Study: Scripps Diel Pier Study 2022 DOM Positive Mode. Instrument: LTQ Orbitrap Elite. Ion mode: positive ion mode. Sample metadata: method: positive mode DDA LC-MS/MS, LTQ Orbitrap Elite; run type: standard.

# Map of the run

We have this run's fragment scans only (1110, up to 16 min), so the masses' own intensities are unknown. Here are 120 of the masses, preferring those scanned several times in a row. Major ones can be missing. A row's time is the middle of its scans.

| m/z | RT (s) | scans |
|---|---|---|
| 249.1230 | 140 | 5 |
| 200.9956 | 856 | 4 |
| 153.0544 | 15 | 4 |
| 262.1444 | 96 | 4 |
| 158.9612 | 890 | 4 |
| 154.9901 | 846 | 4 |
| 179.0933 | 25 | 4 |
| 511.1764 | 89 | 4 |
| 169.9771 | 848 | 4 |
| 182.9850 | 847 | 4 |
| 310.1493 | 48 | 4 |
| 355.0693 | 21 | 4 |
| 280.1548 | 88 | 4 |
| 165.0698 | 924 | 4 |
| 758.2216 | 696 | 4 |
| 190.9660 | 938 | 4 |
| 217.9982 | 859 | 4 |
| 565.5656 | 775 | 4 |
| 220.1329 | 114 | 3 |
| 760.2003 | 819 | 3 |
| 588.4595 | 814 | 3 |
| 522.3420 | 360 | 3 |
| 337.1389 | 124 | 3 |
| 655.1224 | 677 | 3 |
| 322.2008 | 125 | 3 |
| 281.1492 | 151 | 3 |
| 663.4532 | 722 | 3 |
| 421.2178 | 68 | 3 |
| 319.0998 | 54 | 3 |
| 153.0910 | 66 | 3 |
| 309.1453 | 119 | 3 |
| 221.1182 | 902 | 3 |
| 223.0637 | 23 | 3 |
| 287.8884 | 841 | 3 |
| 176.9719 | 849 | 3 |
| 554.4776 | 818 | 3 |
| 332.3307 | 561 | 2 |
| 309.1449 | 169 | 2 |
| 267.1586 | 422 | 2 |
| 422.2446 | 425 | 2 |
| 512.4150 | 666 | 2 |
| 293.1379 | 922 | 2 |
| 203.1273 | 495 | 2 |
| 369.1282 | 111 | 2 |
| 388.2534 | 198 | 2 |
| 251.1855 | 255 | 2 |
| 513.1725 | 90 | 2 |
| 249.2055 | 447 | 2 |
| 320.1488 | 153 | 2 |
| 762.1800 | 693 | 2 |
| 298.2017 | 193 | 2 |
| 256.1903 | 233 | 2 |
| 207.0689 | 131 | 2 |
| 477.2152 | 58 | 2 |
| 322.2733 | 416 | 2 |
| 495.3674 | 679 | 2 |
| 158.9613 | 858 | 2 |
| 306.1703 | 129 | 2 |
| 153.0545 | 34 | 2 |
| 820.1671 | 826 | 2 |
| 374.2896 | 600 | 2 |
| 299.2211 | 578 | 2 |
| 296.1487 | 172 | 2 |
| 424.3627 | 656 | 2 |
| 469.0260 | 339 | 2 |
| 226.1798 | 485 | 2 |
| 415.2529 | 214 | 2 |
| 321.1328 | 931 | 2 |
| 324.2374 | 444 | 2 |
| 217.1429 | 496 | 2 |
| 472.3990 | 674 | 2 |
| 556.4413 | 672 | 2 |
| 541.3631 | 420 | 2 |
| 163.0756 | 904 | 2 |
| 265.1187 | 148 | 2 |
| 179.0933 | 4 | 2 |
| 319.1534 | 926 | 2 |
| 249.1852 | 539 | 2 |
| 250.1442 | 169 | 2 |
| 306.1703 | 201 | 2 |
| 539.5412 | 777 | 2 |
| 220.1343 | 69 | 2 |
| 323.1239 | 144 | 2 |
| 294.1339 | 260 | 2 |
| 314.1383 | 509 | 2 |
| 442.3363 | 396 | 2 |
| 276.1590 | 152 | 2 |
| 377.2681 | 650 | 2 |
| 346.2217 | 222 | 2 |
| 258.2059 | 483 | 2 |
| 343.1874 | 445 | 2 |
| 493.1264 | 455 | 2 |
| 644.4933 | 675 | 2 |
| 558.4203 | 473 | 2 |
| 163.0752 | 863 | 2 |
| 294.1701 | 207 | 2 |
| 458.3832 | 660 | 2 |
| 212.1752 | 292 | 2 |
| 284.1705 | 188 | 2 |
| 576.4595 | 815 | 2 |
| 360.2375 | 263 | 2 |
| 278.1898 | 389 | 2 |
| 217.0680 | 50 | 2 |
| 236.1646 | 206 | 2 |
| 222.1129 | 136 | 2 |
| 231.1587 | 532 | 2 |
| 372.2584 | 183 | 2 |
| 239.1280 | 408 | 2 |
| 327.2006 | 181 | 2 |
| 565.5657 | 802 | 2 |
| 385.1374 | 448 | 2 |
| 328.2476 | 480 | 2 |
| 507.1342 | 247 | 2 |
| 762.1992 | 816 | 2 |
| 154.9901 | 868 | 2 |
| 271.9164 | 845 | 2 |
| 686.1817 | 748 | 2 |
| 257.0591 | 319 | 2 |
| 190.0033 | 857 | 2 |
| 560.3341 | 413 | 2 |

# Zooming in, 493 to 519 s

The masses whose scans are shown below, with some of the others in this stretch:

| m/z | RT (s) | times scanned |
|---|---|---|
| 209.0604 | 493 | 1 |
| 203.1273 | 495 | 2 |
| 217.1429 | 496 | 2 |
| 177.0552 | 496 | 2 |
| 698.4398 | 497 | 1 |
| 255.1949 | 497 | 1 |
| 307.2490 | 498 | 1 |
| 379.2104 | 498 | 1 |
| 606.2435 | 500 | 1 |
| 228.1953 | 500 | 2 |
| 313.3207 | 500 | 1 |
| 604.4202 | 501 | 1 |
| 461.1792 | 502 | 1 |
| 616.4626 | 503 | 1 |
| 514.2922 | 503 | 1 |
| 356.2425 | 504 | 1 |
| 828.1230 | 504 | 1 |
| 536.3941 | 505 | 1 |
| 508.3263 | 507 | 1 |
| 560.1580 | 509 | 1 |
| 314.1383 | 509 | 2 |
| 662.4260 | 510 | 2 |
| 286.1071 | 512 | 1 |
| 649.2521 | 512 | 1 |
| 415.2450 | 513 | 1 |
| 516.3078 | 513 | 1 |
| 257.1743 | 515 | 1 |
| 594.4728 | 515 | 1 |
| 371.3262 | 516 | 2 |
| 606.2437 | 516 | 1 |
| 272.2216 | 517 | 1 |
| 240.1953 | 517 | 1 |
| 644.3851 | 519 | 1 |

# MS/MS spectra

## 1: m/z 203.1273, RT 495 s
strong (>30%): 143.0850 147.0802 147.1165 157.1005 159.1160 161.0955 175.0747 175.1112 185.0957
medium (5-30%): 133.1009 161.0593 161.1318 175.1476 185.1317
Ion formula probably C10H19O4+. May be an in-source fragment.

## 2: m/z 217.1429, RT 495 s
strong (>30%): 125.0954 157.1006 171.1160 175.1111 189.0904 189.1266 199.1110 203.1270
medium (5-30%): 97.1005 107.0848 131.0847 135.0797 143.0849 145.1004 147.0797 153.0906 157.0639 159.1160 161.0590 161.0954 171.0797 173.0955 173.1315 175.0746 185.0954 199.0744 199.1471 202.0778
Ion C11H21O4+, likely [M+H]+ of C11H20O4; structure open.

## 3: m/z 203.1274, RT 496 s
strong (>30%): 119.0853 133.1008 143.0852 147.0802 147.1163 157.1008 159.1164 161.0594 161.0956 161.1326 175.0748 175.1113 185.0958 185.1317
Ion formula probably C10H19O4+. May be an in-source fragment.

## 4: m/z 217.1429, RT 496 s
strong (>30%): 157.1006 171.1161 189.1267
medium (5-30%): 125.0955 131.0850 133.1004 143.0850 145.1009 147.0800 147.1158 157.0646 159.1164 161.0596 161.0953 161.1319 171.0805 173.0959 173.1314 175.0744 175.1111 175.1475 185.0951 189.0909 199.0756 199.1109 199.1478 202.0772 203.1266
Ion C11H21O4+, likely [M+H]+ of C11H20O4; structure open.

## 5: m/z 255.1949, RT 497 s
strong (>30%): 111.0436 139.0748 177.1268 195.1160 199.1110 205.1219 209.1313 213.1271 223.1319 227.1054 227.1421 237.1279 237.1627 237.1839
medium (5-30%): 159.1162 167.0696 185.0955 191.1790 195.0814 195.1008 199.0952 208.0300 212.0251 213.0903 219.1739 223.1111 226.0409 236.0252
Ion formula probably C15H27O3+.

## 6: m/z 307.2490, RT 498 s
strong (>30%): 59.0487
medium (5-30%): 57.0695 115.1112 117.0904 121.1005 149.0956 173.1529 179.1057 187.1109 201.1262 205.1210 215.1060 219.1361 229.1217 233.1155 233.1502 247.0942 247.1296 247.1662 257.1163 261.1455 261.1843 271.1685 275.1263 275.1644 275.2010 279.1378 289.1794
Ion C16H35O5+, likely [M+H]+ of C16H34O5; structure open. Class: Organooxygen compounds.
Assigned peaks: 57.0695 C4H9+; 59.0487 C3H7O+; 115.1112 C7H15O+; 117.0904 C6H13O2+; 121.1005 C9H13+; 149.0956 C10H13O+; 173.1529 C10H21O2+
Ranked candidates for C16H34O5 [M+H]+: 22% 3-[3-[3-(3-butoxypropoxy)propoxy]propoxy]propan-1-ol, CCCCOCCCOCCCOCCCOCCCO; 13% CCCCOCC(C)OCC(C)OCC(C)OCC(C)O; 65% not listed

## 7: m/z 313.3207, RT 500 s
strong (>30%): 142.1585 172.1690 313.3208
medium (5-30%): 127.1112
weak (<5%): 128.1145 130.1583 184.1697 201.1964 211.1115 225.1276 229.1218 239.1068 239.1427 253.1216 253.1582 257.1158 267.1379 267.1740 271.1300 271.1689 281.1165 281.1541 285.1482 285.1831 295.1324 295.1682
Ion C19H41N2O+, likely [M+H]+ of C19H40N2O; structure open.
Assigned peaks: 127.1112 C8H15O+; 142.1585 C9H20N+; 172.1690 C10H22NO+; 313.3208 C19H41N2O+ precursor

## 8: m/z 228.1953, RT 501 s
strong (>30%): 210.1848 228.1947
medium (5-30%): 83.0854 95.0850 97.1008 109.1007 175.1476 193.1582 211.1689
Ion C13H26NO2+, likely [M+H]+ of C13H25NO2; structure open.
Assigned peaks: 83.0854 C6H11+; 95.0850 C7H11+; 97.1008 C7H13+; 109.1007 C8H13+; 175.1476 C13H19+ (loss of 2 H2O + NH3); 193.1582 C13H21O+ (loss of H2O + NH3); 210.1848 C13H24NO+ (loss of H2O); 211.1689 C13H23O2+ (loss of NH3); 228.1947 C13H26NO2+ precursor
Ranked candidates for C13H25NO2 [M+H]+: 41% 13-aminotridec-8-enoic acid, NCCCCC=CCCCCCCC(=O)O; 59% not listed

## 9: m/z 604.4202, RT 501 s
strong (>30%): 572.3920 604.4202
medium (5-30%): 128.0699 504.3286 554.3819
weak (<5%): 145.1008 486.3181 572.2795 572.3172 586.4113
Composition C35H58NO7+; not identified further.
Assigned peaks: 128.0699 C6H10NO2+; 504.3286 C29H46NO6+; 554.3819 C34H52NO5+; 572.3920 C34H54NO6+ (loss of CH4O); 604.4202 C35H58NO7+ precursor

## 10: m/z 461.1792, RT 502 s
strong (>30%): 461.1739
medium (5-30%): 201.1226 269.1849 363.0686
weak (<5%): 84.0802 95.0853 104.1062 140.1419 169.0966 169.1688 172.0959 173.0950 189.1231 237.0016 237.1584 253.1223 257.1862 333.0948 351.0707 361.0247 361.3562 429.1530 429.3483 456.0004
Low-mass fragments fit 172.0959 C8H14NO3+, 169.1688 C10H21N2+, 169.0966 C8H13N2O2+, 104.1062 C5H14NO+, 84.0802 C5H10N+.

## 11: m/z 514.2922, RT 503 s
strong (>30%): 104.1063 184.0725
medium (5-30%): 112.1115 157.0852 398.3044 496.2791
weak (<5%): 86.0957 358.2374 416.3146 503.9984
Level 3: LPC 18:5 | C26H44NO7P | [M+H]+.
Assigned peaks: 104.1063 C5H14NO+; 112.1115 C7H14N+; 157.0852 C8H13O3+; 184.0725 C5H15NO4P+; 496.2791 C26H43NO6P+ (loss of H2O)

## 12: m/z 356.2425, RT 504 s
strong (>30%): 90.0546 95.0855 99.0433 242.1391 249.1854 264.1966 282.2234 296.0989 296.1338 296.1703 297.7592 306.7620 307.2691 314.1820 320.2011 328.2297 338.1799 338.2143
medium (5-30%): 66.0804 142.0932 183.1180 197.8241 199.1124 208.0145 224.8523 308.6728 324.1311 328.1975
Composition C19H34NO5+; not identified further. This scan alone may not settle the call.

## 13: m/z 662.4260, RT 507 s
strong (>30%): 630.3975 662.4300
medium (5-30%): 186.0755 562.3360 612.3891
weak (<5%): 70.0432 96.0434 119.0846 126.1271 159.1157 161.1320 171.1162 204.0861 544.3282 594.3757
Ion formula probably C37H60NO9+.
Assigned peaks: 186.0755 C8H12NO4+; 204.0861 C8H14NO5+; 562.3360 C31H48NO8+; 612.3891 C36H54NO7+; 630.3975 C36H56NO8+ (loss of CH4O); 662.4300 C37H60NO9+ precursor

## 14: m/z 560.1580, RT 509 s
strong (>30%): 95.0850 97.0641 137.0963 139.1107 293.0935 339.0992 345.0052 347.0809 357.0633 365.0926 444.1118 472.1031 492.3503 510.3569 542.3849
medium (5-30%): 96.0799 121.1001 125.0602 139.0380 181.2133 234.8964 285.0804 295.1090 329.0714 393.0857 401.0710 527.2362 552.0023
Low-mass fragments fit 121.1001 C9H13+, 97.0641 C6H9O+, 96.0799 C6H10N+, 95.0850 C7H11+.

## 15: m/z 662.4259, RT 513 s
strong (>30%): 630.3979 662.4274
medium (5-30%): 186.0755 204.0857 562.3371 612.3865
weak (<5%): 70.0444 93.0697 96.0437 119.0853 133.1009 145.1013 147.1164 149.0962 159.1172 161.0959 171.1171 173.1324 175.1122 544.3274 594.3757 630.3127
Ion formula probably C37H60NO9+.
Assigned peaks: 186.0755 C8H12NO4+; 204.0857 C8H14NO5+; 562.3371 C31H48NO8+; 612.3865 C36H54NO7+; 630.3979 C36H56NO8+ (loss of CH4O); 662.4274 C37H60NO9+ precursor

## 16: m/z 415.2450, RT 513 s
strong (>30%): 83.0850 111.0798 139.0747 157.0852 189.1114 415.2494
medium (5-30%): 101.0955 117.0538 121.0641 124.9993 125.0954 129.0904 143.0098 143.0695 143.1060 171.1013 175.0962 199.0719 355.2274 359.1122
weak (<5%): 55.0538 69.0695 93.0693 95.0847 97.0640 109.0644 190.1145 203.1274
Formula candidates: C18H40O8P+ 0.20. Low-mass fragments fit 171.1013 C9H15O3+, 157.0852 C8H13O3+, 143.1060 C8H15O2+, 143.0695 C7H11O3+, 129.0904 C7H13O2+, 125.0954 C8H13O+, 121.0641 C8H9O+, 117.0538 C5H9O3+, 111.0798 C7H11O+, 101.0955 C6H13O+, 83.0850 C6H11+.

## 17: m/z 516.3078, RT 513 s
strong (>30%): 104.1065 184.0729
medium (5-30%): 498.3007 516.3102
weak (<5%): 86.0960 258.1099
Level 3: LPC 18:4 | C26H46NO7P | [M+H]+.
Assigned peaks: 86.0960 C5H12N+; 104.1065 C5H14NO+; 184.0729 C5H15NO4P+; 516.3102 C26H47NO7P+ precursor

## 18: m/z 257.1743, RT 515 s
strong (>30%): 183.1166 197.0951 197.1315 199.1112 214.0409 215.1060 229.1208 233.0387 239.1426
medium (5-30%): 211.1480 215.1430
Ion formula probably C14H25O4+. The call may need more than this one scan.

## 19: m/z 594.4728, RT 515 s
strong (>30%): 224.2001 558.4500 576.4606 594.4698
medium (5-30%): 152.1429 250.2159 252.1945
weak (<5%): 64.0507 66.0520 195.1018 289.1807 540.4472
Composition C35H64NO6+; not identified further.
Assigned peaks: 152.1429 C10H18N+; 224.2001 C14H26NO+; 250.2159 C16H28NO+; 252.1945 C15H26NO2+; 558.4500 C35H60NO4+ (loss of 2 H2O); 576.4606 C35H62NO5+ (loss of H2O); 594.4698 C35H64NO6+ precursor

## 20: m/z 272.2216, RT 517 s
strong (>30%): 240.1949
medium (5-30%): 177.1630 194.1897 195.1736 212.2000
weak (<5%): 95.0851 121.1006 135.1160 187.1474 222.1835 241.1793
Ion C15H30NO3+, likely [M+H]+ of C15H29NO3; structure open.
Assigned peaks: 95.0851 C7H11+; 177.1630 C13H21+; 187.1474 C14H19+; 194.1897 C13H24N+ (loss of C2H6O3); 195.1736 C13H23O+ (loss of C2H7NO2); 212.2000 C13H26NO+ (loss of C2H4O2); 240.1949 C14H26NO2+ (loss of CH4O)

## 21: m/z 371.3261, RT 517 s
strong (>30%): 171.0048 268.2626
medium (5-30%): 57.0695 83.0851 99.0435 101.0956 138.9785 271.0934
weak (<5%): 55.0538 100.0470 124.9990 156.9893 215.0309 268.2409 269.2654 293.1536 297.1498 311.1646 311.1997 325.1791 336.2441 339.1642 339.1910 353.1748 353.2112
Composition C21H43N2O3+; not identified further.
Assigned peaks: 57.0695 C4H9+; 83.0851 C6H11+; 99.0435 C5H7O2+; 101.0956 C6H13O+; 268.2626 C17H34NO+

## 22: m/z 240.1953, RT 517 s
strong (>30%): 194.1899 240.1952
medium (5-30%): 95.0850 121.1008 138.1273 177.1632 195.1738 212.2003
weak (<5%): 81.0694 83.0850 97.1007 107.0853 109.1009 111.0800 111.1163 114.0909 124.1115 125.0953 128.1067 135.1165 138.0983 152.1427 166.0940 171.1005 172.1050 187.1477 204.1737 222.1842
Composition C14H26NO2+; not identified further.
Assigned peaks: 81.0694 C6H9+; 83.0850 C6H11+; 95.0850 C7H11+; 97.1007 C7H13+; 107.0853 C8H11+; 109.1009 C8H13+; 111.0800 C7H11O+; 111.1163 C8H15+; 114.0909 C6H12NO+; 121.1008 C9H13+; 124.1115 C8H14N+; 125.0953 C8H13O+; 128.1067 C7H14NO+; 135.1165 C10H15+; 138.1273 C9H16N+; 152.1427 C10H18N+ (loss of C4H8O2); 177.1632 C13H21+ (loss of CH5NO2); 187.1477 C14H19+ (loss of 2 H2O + NH3); 194.1899 C13H24N+ (loss of CH2O2); 195.1738 C13H23O+ (loss of CH3NO); 204.1737 C14H22N+ (loss of 2 H2O); 212.2003 C13H26NO+ (loss of CO); 222.1842 C14H24NO+ (loss of H2O); 240.1952 C14H26NO2+ precursor

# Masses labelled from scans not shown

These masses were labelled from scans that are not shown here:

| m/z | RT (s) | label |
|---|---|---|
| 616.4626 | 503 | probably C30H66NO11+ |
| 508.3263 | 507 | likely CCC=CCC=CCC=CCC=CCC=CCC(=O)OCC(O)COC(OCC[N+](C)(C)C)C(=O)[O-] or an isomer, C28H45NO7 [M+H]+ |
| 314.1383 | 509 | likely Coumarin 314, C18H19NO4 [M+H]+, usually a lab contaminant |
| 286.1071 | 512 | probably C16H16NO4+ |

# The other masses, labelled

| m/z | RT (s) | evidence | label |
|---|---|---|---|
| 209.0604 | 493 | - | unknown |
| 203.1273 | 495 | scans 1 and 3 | tentatively C10H19O4+ |
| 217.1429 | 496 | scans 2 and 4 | probably C11H20O4 [M+H]+ |
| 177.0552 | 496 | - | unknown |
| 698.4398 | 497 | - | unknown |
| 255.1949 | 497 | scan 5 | tentatively C15H27O3+ |
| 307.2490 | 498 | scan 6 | probably C16H34O5 [M+H]+ |
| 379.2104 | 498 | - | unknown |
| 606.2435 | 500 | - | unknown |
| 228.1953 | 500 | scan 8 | probably C13H25NO2 [M+H]+ |
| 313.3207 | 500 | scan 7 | probably C19H40N2O [M+H]+ |
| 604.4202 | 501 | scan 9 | C35H58NO7+ |
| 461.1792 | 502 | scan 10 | unknown |
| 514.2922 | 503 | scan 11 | LPC 18:5, C26H44NO7P [M+H]+ |
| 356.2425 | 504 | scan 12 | probably C19H34NO5+ |
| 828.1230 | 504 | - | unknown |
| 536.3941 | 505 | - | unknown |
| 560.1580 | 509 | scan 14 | unknown |
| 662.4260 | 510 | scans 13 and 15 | tentatively C37H60NO9+ |
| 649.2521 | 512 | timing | probably [2M+Na]+ of the molecule that gives 314.1383 (likely Coumarin 314), usually a lab contaminant |
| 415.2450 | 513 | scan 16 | unknown |
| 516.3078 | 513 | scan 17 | LPC 18:4, C26H46NO7P [M+H]+ |
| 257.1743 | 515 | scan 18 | tentatively C14H25O4+ |
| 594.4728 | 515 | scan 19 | C35H64NO6+ |
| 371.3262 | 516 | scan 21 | C21H43N2O3+ |
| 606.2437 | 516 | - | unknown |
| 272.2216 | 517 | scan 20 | probably C15H29NO3 [M+H]+ |
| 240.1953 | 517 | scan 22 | C14H26NO2+ |
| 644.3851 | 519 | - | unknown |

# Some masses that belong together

- At 509 s, 2 masses probably come from one molecule, likely Coumarin 314 (C18H19NO4), usually a lab contaminant: 314.1383 [M+H]+ and 649.2521 [2M+Na]+.